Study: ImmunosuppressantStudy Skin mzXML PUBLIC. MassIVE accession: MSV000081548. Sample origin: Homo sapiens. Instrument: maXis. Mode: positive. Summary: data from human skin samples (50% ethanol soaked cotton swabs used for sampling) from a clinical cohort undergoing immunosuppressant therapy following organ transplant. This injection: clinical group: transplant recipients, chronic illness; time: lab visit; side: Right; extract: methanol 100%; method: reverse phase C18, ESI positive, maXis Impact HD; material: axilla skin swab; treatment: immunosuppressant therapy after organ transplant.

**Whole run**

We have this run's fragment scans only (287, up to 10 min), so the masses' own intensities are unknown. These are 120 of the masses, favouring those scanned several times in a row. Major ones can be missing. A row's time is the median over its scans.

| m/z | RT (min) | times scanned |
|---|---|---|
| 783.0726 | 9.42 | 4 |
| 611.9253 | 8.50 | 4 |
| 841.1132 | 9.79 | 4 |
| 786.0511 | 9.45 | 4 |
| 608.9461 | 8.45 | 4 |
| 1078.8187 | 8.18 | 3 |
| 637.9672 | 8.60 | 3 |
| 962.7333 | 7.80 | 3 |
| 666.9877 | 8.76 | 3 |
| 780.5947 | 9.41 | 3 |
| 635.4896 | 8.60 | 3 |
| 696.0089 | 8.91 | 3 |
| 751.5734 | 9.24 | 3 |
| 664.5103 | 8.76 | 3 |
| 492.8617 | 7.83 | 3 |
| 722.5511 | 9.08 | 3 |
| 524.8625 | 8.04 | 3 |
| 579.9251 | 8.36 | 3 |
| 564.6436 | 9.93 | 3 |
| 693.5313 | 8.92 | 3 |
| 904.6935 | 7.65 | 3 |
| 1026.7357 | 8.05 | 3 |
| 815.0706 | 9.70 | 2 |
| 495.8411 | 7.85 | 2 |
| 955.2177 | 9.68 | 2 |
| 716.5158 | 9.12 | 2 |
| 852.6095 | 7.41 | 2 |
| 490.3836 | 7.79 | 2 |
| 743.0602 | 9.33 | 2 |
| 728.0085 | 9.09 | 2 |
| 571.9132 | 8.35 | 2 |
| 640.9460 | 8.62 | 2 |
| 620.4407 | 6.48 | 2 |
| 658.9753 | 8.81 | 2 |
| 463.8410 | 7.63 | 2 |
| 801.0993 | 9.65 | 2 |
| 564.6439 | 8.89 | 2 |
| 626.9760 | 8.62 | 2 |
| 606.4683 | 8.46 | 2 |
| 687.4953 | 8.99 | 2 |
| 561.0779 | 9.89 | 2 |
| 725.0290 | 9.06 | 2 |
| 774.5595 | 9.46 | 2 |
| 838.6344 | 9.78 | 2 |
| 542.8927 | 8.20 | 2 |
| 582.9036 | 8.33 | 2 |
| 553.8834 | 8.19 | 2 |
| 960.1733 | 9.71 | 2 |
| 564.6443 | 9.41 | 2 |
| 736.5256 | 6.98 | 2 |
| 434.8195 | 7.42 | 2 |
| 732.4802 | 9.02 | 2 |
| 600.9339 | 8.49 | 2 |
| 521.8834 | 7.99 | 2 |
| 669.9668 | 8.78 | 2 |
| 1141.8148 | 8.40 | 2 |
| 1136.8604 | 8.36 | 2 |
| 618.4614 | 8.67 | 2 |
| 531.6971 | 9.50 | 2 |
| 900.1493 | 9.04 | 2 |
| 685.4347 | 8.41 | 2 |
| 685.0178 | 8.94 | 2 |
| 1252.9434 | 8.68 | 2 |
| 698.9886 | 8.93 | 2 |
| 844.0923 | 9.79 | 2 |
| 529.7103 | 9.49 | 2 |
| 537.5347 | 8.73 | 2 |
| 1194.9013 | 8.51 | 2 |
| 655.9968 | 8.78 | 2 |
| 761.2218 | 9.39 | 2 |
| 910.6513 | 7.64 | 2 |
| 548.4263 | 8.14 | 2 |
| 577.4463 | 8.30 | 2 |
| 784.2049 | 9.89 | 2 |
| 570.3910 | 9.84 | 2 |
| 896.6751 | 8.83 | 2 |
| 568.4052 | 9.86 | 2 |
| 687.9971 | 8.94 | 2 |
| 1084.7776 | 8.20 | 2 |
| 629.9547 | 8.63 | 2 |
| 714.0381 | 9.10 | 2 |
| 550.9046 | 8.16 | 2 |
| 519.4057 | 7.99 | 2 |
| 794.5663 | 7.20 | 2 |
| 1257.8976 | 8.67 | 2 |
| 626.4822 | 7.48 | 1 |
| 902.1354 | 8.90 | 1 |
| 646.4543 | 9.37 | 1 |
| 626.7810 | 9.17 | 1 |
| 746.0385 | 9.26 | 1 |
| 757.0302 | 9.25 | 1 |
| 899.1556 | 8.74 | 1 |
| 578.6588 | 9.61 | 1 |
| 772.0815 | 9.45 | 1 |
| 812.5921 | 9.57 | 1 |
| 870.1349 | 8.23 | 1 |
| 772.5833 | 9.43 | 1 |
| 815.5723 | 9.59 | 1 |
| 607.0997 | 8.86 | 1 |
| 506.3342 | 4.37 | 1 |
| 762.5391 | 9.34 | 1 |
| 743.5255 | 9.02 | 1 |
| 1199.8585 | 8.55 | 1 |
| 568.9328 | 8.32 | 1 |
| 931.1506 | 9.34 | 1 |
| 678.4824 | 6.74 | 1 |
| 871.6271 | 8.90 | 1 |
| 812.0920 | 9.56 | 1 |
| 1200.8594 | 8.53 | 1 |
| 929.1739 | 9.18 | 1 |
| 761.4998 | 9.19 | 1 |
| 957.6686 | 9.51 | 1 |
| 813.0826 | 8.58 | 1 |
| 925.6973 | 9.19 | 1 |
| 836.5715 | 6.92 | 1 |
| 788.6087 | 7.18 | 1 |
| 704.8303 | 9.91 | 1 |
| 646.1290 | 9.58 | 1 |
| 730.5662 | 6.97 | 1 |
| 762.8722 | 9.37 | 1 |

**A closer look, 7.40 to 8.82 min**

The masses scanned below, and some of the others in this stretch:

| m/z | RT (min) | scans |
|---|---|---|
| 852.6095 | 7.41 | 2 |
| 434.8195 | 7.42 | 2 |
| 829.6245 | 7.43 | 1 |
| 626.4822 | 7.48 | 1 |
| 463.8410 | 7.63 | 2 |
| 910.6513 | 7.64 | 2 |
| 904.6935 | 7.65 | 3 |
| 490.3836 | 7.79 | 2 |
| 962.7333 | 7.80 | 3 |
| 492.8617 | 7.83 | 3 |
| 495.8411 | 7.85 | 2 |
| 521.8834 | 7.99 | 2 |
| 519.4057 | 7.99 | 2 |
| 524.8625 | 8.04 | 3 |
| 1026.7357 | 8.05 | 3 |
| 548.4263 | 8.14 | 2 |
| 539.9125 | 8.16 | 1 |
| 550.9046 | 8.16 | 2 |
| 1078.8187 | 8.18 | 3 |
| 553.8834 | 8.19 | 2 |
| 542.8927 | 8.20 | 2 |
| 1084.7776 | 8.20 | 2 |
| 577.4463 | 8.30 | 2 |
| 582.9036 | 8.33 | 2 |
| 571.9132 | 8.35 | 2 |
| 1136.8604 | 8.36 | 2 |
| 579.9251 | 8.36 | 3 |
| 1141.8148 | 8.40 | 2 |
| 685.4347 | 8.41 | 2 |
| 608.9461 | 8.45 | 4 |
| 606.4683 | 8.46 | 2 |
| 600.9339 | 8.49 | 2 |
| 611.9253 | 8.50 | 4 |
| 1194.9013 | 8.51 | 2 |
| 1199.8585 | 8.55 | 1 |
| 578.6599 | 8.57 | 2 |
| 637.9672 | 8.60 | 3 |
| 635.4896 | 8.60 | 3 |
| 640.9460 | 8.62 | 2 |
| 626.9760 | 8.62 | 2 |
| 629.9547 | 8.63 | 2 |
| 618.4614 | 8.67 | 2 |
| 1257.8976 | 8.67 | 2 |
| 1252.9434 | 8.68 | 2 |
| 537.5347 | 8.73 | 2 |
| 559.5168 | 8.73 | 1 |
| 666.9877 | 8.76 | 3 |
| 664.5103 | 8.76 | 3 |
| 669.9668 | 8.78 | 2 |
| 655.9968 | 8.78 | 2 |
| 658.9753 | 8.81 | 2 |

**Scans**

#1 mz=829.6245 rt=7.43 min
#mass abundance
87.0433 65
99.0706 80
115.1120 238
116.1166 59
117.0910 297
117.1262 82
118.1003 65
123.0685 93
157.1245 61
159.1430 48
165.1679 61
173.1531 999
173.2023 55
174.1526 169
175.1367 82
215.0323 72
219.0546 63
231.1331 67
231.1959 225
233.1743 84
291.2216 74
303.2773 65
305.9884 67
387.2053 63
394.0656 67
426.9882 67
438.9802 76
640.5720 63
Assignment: Best ion formula, uncertain: C43H89O14+. (p = 0.60).
Chance of each structure for C43H88O14 [M+H]+: CCCCOC(C)COC(C)COC(C)COC(C)COC(C)COC(C)COC(C)COC(C)COC(C)COC(C)COC(C)COC(C)COC(C)CO, p=20%; CCCCOCCCOCCCOCCCOCCCOCCCOCCCOCCCOCCCOCCCOCCCOCCCOCCCOCCCO, p=11%; not listed, p=69%
Annotated peaks: 87.0433: C4H7O2+; 115.1120: C7H15O+; 117.0910: C6H13O2+; 231.1959: C13H27O3+

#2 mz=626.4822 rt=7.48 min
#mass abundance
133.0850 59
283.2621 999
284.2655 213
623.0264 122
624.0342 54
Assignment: [M+NH4]+ of C32H64O10; a weak lead is CCCCCCCCCCCCCCCC(=O)OCCOCCOCCOCCOCCOCCOCCOCCO or something close to it. (p = 0.66). Likely class: Fatty Acyls.
Annotated peaks: 133.0850: C6H13O3+; 283.2621: C18H35O2+

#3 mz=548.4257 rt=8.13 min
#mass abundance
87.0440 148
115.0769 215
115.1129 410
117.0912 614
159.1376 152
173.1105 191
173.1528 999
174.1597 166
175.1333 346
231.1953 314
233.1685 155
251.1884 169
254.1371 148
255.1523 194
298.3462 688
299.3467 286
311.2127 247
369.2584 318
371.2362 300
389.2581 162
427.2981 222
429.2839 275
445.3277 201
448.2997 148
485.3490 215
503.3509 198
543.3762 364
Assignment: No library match. No formula scored well. Small ions: 87.0440 C4H7O2+.

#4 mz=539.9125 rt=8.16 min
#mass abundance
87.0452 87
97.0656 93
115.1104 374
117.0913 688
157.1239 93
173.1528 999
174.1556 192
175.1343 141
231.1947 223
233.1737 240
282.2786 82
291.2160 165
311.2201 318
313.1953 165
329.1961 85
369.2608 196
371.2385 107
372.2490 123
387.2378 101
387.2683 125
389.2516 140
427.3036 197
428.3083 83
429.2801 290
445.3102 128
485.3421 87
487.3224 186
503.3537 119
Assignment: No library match. No formula scored well. Small ions: 117.0913 C6H13O2+, 97.0656 C6H9O+.

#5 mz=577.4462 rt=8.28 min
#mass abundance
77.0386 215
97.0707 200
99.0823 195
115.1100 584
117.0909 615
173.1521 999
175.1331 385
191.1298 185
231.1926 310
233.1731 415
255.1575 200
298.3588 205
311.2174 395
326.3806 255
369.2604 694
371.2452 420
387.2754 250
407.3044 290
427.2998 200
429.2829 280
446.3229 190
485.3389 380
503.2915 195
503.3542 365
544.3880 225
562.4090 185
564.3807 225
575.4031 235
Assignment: Best ion formula, uncertain: C35H61O6+. This scan alone may not settle the call. Some main peaks are unassigned, so the spectrum may be mixed.

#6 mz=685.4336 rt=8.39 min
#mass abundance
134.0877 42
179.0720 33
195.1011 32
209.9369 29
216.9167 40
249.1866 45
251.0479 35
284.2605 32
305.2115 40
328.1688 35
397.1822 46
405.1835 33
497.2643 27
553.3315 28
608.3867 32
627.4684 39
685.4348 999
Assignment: Best ion formula, uncertain: C42H63NaO4P+. This ion alone may not settle the call.

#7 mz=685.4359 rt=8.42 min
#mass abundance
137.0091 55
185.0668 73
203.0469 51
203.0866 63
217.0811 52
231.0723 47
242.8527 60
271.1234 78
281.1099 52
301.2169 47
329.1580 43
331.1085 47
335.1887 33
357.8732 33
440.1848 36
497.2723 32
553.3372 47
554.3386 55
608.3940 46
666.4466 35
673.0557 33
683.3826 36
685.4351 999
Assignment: Best ion formula, uncertain: C42H63NaO4P+. This ion alone may not settle the call.

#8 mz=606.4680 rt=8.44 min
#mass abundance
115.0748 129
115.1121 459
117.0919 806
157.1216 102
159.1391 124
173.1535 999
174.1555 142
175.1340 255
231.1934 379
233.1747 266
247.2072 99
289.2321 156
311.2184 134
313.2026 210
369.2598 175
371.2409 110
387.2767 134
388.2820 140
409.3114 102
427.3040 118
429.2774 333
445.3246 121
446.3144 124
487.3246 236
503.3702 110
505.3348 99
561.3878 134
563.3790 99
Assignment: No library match. No formula scored well. Small ions: 159.1391 C9H19O2+, 117.0919 C6H13O2+, 115.1121 C7H15O+.

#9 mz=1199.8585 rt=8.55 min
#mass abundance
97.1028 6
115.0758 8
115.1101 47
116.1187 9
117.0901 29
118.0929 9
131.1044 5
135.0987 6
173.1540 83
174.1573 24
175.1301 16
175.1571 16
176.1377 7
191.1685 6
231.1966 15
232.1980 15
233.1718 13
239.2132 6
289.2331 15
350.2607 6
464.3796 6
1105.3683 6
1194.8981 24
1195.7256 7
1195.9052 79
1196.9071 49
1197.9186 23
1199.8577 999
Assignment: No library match. No formula scored well. Small ions: 116.1187 C5H14N3+, 115.0758 C6H11O2+.

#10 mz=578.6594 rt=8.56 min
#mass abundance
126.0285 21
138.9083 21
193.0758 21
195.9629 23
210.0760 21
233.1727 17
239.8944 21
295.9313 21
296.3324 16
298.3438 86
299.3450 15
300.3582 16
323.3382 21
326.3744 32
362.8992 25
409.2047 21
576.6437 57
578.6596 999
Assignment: Composition C40H84N+; not identified further.

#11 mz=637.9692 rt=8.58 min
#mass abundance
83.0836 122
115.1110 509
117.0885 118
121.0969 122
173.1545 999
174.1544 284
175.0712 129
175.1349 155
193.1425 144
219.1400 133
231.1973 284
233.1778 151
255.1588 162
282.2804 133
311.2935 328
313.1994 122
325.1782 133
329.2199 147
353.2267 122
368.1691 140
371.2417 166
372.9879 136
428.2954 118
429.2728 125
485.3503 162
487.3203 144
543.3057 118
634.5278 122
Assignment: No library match. No formula scored well. Small ions: 121.0969 C4H13N2O2+.

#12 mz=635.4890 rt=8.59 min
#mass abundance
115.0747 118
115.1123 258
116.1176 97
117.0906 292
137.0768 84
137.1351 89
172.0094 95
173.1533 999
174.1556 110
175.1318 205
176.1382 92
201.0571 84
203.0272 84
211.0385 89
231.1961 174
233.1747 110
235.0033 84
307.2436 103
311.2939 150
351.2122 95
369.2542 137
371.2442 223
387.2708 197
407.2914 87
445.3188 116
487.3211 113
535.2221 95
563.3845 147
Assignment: Best ion formula, uncertain: C38H67O7+. This scan alone may not settle the call. (p = 0.76).
Annotated peaks: 115.0747: C6H11O2+; 115.1123: C7H15O+; 117.0906: C6H13O2+; 211.0385: C13H7O3+; 231.1961: C13H27O3+; 307.2436: C23H31+; 311.2939: C20H39O2+; 445.3188: C24H45O7+ (loss of C14H22)

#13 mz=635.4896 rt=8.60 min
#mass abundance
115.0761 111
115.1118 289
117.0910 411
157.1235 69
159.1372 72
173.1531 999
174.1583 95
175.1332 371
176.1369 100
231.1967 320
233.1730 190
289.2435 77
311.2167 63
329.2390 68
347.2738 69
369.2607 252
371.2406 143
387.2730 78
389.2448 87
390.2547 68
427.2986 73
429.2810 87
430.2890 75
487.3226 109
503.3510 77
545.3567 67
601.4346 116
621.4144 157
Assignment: Best ion formula, uncertain: C38H67O7+. This scan alone may not settle the call. (p = 0.79).
Annotated peaks: 115.0761: C6H11O2+; 115.1118: C7H15O+; 117.0910: C6H13O2+; 159.1372: C9H19O2+; 231.1967: C13H27O3+; 347.2738: C26H35+; 387.2730: C21H39O6+

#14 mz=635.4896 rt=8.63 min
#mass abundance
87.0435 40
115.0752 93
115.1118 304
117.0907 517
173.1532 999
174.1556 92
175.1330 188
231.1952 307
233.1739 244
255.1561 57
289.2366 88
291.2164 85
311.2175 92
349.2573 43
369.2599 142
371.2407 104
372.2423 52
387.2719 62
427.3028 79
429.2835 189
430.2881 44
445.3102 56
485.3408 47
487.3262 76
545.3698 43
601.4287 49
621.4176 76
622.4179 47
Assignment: Best ion formula, uncertain: C38H67O7+. This scan alone may not settle the call. (p = 0.80).
Annotated peaks: 87.0435: C4H7O2+; 115.0752: C6H11O2+; 115.1118: C7H15O+; 117.0907: C6H13O2+; 231.1952: C13H27O3+; 289.2366: C16H33O4+; 291.2164: C15H31O5+; 349.2573: C18H37O6+; 387.2719: C21H39O6+

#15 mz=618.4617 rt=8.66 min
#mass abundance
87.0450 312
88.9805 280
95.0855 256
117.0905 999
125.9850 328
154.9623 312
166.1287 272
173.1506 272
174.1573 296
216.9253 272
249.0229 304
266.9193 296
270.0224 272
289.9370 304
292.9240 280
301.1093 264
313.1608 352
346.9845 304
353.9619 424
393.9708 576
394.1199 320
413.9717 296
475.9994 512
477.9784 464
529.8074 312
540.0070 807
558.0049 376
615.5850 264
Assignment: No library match. No formula scored well. Small ions: 95.0855 C7H11+, 87.0450 C4H7O2+.

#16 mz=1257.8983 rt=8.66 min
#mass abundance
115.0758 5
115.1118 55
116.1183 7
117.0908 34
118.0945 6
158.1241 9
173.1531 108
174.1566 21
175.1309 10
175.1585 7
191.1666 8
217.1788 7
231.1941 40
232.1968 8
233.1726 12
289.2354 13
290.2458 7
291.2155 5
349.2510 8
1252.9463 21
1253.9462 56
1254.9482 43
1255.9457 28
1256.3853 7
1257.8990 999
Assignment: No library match. No formula scored well. Small ions: 116.1183 C5H14N3+, 115.0758 C6H11O2+.

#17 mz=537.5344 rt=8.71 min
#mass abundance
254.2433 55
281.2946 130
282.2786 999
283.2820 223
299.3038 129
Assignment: [M+H]+ of C34H68N2O2; a weak lead is N-[2-(hexadecanoylamino)ethyl]hexadecanamide, CCCCCCCCCCCCCCCC(=O)NCCNC(=O)CCCCCCCCCCCCCCC or something close to it. (p = 0.67). Likely class: Fatty Acyls.
Annotated peaks: 281.2946: C18H37N2+; 282.2786: C18H36NO+

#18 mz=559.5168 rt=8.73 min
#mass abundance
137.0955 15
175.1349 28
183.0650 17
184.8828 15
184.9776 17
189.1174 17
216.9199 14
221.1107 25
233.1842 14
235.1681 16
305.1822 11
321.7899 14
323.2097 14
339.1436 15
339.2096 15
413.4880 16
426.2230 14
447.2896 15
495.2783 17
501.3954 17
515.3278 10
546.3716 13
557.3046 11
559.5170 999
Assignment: Elutes with scan 17, and together they fit one molecule, C34H68N2O2, as [M+H]+ there and [M+Na]+ here. So this ion is probably C34H68N2NaO2+.

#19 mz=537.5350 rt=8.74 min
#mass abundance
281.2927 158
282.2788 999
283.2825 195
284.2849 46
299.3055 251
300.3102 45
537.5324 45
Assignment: Best ion formula, uncertain: C34H69N2O2+. This scan alone may not settle the call. (p = 0.72).
Chance of each structure for C34H68N2O2 [M+H]+: N-[2-(hexadecanoylamino)ethyl]hexadecanamide, CCCCCCCCCCCCCCCC(=O)NCCNC(=O)CCCCCCCCCCCCCCC, p=25%; 2-hexyl-N-[2-(2-hexyldecanoylamino)ethyl]decanamide, CCCCCCCCC(CCCCCC)C(=O)NCCNC(=O)C(CCCCCC)CCCCCCCC, p=3%; not listed, p=72%
Annotated peaks: 282.2788: C18H36NO+; 299.3055: C18H39N2O+; 537.5324: C34H69N2O2+ (precursor)

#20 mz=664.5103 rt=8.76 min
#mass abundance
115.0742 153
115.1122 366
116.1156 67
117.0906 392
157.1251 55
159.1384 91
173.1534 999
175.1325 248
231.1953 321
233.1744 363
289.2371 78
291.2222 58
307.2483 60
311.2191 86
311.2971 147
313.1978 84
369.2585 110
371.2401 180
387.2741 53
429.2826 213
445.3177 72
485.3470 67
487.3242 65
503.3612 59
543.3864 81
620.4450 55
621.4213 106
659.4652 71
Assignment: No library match. No formula scored well. Small ions: 159.1384 C9H19O2+, 115.1122 C7H15O+.

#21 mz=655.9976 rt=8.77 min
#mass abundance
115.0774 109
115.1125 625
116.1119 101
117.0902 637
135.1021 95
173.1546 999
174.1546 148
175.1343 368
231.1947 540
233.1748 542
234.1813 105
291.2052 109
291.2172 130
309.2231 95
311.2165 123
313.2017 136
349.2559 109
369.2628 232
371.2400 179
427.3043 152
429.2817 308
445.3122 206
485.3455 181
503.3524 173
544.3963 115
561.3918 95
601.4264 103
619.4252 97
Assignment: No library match. No formula scored well. Small ions: 135.1021 C6H15O3+, 115.1125 C7H15O+.

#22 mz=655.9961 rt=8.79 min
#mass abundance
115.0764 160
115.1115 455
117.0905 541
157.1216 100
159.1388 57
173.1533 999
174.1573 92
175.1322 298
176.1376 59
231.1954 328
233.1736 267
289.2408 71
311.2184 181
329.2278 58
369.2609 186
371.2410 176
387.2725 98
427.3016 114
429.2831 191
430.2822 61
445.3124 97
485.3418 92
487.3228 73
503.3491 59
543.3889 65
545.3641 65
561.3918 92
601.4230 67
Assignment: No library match. No formula scored well. Small ions: 159.1388 C9H19O2+, 115.0764 C6H11O2+.

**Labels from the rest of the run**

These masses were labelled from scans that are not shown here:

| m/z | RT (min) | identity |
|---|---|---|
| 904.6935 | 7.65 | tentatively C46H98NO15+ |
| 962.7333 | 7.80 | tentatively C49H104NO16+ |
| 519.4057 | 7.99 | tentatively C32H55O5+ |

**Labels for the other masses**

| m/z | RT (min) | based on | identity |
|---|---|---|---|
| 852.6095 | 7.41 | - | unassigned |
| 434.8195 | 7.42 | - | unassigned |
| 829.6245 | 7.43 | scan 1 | tentatively C43H89O14+ |
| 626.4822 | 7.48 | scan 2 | tentatively CCCCCCCCCCCCCCCC(=O)OCCOCCOCCOCCOCCOCCOCCOCCO or an isomer, C32H64O10 [M+NH4]+, usually a lab contaminant |
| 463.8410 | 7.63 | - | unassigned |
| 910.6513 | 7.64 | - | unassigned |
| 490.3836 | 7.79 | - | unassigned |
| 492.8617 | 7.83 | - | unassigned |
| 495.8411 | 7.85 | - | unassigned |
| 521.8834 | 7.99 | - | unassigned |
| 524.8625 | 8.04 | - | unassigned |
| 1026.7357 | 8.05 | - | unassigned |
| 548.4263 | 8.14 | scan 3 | unassigned |
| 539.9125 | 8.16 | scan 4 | unassigned |
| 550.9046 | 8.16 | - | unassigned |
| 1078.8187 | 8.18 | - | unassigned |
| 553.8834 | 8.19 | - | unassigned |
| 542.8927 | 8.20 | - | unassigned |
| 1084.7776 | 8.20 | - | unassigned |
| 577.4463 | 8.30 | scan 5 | tentatively C35H61O6+ (the spectrum may be mixed) |
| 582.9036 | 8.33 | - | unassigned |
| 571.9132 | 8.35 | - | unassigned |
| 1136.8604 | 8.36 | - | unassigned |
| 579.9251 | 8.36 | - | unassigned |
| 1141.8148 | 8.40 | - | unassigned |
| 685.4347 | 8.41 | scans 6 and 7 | tentatively C42H63NaO4P+ |
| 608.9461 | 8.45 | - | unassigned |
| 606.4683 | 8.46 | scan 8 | unassigned |
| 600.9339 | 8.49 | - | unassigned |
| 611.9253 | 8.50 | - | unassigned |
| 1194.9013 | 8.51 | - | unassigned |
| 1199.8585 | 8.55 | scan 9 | unassigned |
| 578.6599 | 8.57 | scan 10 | probably C40H84N+ |
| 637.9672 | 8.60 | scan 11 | unassigned |
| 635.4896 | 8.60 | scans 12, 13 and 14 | tentatively C38H67O7+ |
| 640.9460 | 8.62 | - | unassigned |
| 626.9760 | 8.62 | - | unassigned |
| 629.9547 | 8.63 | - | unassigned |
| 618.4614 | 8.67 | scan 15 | unassigned |
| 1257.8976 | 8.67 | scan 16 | unassigned |
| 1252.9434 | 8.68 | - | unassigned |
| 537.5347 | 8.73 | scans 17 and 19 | tentatively N-[2-(hexadecanoylamino)ethyl]hexadecanamide or an isomer, C34H68N2O2 [M+H]+, usually a lab contaminant |
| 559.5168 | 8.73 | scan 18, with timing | probably [M+Na]+ of the molecule that gives 537.5347 (tentatively N-[2-(hexadecanoylamino)ethyl]hexadecanamide or an isomer), usually a lab contaminant |
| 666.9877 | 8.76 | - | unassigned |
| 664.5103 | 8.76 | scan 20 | unassigned |
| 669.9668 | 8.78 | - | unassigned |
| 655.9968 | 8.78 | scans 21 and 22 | unassigned |
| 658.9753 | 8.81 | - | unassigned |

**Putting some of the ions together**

- At 8.73 min, 2 masses probably come from one molecule, tentatively N-[2-(hexadecanoylamino)ethyl]hexadecanamide or an isomer (C34H68N2O2), usually a lab contaminant: 537.5347 [M+H]+ and 559.5168 [M+Na]+.